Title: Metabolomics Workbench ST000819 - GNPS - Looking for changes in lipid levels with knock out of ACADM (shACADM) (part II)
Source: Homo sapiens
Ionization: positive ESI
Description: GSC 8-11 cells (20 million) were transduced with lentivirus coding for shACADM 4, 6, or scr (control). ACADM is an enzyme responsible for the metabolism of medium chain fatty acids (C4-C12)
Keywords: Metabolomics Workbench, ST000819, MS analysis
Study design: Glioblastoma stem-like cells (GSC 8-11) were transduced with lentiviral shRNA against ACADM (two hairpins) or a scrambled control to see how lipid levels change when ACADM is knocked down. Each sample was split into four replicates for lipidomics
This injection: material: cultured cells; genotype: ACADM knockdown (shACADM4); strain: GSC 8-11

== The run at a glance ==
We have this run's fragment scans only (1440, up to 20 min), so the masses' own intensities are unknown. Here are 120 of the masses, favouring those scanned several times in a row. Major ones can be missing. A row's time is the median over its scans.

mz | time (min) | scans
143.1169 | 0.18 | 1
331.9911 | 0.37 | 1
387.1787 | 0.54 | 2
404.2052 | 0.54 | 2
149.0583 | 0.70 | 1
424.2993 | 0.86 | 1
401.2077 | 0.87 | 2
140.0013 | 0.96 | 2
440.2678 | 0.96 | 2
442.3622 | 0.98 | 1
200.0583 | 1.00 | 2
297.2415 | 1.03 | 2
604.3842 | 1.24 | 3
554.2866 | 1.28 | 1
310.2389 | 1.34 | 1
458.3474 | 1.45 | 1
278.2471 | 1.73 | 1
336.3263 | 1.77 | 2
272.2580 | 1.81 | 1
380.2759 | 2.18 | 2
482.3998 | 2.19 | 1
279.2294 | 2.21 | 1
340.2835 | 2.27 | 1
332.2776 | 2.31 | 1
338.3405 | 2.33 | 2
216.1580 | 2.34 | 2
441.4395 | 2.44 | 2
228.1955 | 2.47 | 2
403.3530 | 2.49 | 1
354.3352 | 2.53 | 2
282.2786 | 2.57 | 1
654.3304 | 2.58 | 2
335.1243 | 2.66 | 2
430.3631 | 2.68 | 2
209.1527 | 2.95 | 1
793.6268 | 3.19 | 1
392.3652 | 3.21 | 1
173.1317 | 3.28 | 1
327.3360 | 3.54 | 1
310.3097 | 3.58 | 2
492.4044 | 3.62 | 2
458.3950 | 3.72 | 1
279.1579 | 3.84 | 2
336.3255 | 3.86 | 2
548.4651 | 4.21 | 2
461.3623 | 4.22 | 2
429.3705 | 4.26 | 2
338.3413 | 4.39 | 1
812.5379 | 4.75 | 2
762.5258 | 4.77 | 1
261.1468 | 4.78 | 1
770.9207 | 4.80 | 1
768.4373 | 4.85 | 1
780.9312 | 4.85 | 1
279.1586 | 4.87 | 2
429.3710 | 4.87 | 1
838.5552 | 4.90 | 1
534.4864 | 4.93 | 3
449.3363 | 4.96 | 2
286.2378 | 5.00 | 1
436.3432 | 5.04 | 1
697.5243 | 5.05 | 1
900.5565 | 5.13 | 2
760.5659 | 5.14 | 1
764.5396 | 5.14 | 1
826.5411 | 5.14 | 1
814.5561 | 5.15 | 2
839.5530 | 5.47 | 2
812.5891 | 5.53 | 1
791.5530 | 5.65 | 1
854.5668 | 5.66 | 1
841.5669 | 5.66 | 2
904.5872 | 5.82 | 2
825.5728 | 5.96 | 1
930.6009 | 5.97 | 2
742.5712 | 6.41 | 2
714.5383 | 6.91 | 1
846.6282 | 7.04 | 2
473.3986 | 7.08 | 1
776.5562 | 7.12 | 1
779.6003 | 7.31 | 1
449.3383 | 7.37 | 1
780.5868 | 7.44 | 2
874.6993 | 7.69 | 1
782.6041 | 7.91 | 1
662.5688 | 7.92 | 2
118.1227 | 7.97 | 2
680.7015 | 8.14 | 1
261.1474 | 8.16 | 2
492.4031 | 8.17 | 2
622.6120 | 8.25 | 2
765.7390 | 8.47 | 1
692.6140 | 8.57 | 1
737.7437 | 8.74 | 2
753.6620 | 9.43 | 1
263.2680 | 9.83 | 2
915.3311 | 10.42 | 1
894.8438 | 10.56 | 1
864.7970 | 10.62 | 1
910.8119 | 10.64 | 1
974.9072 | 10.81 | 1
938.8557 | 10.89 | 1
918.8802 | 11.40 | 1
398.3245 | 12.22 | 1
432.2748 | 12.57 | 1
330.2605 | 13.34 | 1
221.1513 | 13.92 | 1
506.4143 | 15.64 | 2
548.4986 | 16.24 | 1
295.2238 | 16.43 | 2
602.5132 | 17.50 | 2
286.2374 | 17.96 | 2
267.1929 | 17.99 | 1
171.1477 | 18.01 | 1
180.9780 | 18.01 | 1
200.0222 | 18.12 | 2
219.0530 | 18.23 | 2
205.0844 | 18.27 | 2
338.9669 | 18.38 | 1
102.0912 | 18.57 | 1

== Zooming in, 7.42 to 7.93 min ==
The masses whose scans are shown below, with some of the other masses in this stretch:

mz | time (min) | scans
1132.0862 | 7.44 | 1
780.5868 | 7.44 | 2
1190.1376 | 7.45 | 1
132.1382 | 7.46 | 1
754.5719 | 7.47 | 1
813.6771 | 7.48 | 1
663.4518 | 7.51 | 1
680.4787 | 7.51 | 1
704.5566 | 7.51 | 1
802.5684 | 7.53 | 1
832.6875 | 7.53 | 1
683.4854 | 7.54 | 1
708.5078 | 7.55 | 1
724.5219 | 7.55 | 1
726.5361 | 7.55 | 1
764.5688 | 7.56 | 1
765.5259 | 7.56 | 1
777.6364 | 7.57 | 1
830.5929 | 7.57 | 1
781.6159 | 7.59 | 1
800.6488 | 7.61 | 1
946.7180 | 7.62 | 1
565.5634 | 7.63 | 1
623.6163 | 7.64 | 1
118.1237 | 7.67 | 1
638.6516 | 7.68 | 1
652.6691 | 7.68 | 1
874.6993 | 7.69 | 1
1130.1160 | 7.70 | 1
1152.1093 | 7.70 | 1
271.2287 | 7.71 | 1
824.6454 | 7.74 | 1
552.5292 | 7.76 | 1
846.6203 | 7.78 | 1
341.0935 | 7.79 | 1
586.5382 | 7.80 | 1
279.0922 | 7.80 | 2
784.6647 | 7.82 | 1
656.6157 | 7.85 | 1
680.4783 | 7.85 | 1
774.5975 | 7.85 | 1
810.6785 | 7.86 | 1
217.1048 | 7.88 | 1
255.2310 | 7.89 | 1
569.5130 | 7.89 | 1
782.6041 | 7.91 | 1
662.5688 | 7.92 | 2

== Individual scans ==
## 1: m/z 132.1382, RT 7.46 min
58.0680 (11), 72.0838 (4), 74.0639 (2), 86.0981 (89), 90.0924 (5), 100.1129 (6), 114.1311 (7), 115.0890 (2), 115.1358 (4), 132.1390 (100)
Ion formula C7H18NO+; adduct and structure open. This scan alone may not settle the call. Some main peaks are unassigned, so the spectrum may be mixed.

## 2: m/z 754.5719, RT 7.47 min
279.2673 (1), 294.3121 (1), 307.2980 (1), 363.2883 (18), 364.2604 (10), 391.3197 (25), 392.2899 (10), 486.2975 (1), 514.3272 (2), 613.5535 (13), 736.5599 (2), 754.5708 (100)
Likely formula C43H80NO7P ([M+H]+, ion C43H81NO7P+).
Peaks:
363.2883 C23H39O3+
364.2604 C18H39NO4P+
391.3197 C25H43O3+
392.2899 C20H43NO4P+
486.2975 C25H45NO6P+
514.3272 C27H49NO6P+
613.5535 C41H73O3+
736.5599 C43H79NO6P+ (H2O lost)
754.5708 C43H81NO7P+ precursor

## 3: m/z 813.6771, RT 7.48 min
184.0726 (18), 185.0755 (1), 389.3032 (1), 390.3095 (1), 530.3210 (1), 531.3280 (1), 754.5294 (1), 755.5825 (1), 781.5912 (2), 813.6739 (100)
Level 3: SM 42:2;O2 | C47H93N2O6P | [M+H]+.
Peaks:
184.0726 C5H15NO4P+
389.3032 C25H41O3+
813.6739 C47H94N2O6P+ precursor

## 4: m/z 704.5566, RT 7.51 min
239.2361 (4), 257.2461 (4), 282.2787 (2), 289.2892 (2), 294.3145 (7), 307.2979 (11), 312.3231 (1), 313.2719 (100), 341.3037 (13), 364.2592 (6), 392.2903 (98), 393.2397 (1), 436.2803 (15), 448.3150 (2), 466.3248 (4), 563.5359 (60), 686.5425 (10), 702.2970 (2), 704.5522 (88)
C39H78NO7P, [M+H]+: PE O-34:1 or an isomer (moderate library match). Sum composition; the individual chains are not resolved.
Peaks:
239.2361 C16H31O+
257.2461 C16H33O2+
307.2979 C21H39O+
313.2719 C19H37O3+
392.2903 C20H43NO4P+
563.5359 C37H71O3+
704.5522 C39H79NO7P+ precursor

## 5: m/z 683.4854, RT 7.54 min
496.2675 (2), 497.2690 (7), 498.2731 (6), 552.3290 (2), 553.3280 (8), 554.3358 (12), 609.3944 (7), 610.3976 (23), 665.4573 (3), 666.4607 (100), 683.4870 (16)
Mass differences fit NH3 to 666.4607. Ranked ion formulas (unconfirmed): C43H63N4O3+, score 0.10.

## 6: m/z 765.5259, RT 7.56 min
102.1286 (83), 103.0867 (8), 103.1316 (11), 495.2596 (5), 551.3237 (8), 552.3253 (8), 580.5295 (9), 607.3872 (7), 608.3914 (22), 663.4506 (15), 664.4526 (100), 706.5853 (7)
By mass alone: 103.0867 C4H11N2O+, 102.1286 C6H16N+.

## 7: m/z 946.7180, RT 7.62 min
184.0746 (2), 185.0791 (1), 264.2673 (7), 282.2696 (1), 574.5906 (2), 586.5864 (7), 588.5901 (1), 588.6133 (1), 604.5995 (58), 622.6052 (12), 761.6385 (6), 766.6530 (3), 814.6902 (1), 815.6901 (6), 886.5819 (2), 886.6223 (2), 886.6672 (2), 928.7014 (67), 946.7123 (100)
Likely formula C52H99NO13 ([M+H]+, ion C52H100NO13+).
Peaks:
264.2673 C18H34N+
604.5995 C40H78NO2+
766.6530 C46H88NO7+
928.7014 C52H98NO12+ (H2O lost)
946.7123 C52H100NO13+ precursor

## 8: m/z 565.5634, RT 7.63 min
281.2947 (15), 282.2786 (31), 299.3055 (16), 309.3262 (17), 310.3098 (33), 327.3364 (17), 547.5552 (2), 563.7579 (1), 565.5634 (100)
Ion formula C36H73N2O2+; adduct and structure open.
Peaks:
281.2947 C18H37N2+
282.2786 C18H36NO+
299.3055 C18H39N2O+
309.3262 C20H41N2+
310.3098 C20H40NO+
327.3364 C20H43N2O+
547.5552 C36H71N2O+ (H2O lost)
565.5634 C36H73N2O2+ precursor

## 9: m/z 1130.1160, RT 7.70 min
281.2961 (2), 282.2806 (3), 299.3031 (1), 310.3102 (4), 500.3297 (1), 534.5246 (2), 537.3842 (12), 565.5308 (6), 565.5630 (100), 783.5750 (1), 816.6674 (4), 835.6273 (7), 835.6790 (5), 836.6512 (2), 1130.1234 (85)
Ion formula probably C72H145N4O4+. Another ion of the same compound would help confirm this. Some main peaks are unassigned, so the spectrum may be mixed.

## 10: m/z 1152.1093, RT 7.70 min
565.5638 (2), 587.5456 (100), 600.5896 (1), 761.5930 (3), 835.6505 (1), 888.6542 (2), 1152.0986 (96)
Ion formula probably C72H144N4NaO4+. Another ion of the same compound would help confirm this.

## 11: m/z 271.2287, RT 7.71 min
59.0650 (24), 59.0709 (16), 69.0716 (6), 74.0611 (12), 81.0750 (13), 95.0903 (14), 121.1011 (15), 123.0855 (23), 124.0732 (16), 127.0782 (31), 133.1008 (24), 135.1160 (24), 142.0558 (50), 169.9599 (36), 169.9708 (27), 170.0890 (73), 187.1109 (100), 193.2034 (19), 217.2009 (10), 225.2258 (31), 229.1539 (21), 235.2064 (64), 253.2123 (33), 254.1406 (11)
Unassigned.

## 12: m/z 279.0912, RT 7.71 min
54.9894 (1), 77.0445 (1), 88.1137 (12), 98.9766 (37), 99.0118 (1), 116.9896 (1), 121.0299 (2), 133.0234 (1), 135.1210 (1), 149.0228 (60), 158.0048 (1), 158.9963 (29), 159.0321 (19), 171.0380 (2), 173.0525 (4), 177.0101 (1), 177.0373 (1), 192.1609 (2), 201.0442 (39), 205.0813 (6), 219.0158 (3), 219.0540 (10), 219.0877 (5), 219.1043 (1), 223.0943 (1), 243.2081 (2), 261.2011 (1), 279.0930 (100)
Reads as metal adduct ion.

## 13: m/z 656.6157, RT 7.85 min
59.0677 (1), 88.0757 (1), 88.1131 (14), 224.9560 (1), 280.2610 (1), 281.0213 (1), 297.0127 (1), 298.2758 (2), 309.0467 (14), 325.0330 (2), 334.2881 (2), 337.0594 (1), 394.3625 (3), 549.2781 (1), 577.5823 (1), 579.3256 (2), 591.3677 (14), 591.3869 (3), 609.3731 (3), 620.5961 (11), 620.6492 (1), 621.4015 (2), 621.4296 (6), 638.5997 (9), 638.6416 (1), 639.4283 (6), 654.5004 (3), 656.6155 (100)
Ion formula probably C40H82NO5+.

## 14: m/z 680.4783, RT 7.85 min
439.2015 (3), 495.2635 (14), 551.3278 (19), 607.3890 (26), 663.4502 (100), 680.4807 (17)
[M+NH4]+ of C42H63O4P, probably Tris(2,4-di-tert-butylphenyl)phosphate, CC(C)(C)c1ccc(OP(=O)(Oc2ccc(C(C)(C)C)cc2C(C)(C)C)Oc2ccc(C(C)(C)C)cc2C(C)(C)C)c(C(C)(C)C)c1.
Structure candidates for C42H63O4P [M+NH4]+, most likely first:
73% Tris(2,4-di-tert-butylphenyl)phosphate, CC(C)(C)c1ccc(OP(=O)(Oc2ccc(C(C)(C)C)cc2C(C)(C)C)Oc2ccc(C(C)(C)C)cc2C(C)(C)C)c(C(C)(C)C)c1
27% something else
Peaks:
495.2635 C30H40O4P+
551.3278 C34H48O4P+
607.3890 C38H56O4P+ (C4H11N lost)
663.4502 C42H64O4P+ (NH3 lost)
680.4807 C42H67NO4P+ precursor

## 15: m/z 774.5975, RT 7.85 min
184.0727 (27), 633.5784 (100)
Ion formula C43H85NO8P+; adduct and structure open.
Peaks:
184.0727 C5H15NO4P+
633.5784 C41H77O4+

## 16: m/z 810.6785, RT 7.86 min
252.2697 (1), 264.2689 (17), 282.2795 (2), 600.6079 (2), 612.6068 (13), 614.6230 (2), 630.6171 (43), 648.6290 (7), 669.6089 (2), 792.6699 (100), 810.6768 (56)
Tentatively the lipid HexCer 42:2;O2 (C48H91NO8, [M+H]+).
Peaks:
264.2689 C18H34N+
612.6068 C42H78NO+
630.6171 C42H80NO2+
648.6290 C42H82NO3+
792.6699 C48H90NO7+ (H2O lost)
810.6768 C48H92NO8+ precursor

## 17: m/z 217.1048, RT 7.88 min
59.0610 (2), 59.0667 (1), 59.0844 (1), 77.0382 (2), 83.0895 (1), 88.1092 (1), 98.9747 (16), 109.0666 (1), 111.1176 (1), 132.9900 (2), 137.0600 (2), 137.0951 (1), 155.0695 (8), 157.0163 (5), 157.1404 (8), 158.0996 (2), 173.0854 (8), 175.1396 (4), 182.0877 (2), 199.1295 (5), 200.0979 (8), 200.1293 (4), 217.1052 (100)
By mass alone: 77.0382 C6H5+, 59.0610 C2H7N2+.

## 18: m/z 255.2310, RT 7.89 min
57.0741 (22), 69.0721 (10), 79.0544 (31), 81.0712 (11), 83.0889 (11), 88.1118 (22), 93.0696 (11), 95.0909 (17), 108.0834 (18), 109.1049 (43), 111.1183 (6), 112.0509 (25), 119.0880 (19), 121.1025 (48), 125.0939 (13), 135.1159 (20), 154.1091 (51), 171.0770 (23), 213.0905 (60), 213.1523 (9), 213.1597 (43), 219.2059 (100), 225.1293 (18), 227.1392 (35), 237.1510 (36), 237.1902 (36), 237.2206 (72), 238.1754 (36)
Ion formula probably C16H31O2+.

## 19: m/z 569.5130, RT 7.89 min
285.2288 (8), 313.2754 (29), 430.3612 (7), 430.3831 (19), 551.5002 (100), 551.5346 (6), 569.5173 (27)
Ion formula probably C35H69O5+. Another ion of the same compound would help confirm this.
Peaks:
551.5002 C35H67O4+ (H2O lost)
569.5173 C35H69O5+ precursor

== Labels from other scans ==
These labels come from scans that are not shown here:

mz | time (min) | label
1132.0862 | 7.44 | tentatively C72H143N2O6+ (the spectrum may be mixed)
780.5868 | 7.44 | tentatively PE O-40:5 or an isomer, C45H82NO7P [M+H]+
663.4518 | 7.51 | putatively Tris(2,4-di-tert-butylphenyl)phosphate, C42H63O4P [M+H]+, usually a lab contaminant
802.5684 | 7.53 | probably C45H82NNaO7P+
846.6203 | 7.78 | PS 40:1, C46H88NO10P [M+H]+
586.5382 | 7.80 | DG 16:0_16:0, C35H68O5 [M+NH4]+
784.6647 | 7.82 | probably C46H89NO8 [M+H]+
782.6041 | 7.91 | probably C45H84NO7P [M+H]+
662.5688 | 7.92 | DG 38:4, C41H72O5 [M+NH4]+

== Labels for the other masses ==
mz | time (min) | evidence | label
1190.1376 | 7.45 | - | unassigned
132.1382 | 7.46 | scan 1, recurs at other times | probably C7H18NO+ (the spectrum may be mixed) (perhaps background, or a peak's tail)
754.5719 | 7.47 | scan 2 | probably C43H80NO7P [M+H]+
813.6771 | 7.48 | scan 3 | SM 42:2;O2, C47H93N2O6P [M+H]+
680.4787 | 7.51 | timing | probably [M+NH4]+ of the molecule that gives 663.4518 (putatively Tris(2,4-di-tert-butylphenyl)phosphate), usually a lab contaminant
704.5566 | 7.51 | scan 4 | tentatively PE O-34:1 or an isomer, C39H78NO7P [M+H]+
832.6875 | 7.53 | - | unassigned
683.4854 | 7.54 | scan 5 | unassigned
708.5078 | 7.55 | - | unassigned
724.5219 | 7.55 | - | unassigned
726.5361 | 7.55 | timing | probably [M+Na]+ of the molecule that gives 704.5566 (tentatively PE O-34:1 or an isomer)
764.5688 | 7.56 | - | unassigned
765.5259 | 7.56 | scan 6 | unassigned
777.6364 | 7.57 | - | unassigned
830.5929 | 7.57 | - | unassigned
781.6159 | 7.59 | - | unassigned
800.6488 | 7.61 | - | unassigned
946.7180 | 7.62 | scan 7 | probably C52H99NO13 [M+H]+
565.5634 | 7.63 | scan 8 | C36H73N2O2+
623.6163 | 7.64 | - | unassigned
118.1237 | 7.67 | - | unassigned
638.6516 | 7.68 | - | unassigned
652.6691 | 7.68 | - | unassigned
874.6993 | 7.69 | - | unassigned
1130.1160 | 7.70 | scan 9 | tentatively C72H145N4O4+ (the spectrum may be mixed)
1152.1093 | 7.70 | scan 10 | tentatively C72H144N4NaO4+
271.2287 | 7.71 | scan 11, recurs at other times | unassigned (perhaps background, or a peak's tail)
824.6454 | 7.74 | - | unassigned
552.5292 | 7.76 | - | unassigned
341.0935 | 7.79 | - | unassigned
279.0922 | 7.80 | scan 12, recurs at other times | probably a metal adduct ion (perhaps background, or a peak's tail)
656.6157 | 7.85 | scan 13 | tentatively C40H82NO5+
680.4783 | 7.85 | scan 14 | likely Tris(2,4-di-tert-butylphenyl)phosphate, C42H63O4P [M+NH4]+, usually a lab contaminant
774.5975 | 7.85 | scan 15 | C43H85NO8P+
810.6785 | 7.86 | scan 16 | tentatively HexCer 42:2;O2, C48H91NO8 [M+H]+
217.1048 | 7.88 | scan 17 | unassigned
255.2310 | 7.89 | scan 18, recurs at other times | tentatively C16H31O2+ (perhaps background, or a peak's tail)
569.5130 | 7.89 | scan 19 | tentatively C35H69O5+

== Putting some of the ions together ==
- At 7.51 min, 2 masses probably come from one molecule, putatively Tris(2,4-di-tert-butylphenyl)phosphate (C42H63O4P), usually a lab contaminant: 663.4518 [M+H]+ and 680.4787 [M+NH4]+.
- At 7.51 min, 2 masses probably come from one molecule, tentatively PE O-34:1 or an isomer (C39H78NO7P): 704.5566 [M+H]+ and 726.5361 [M+Na]+.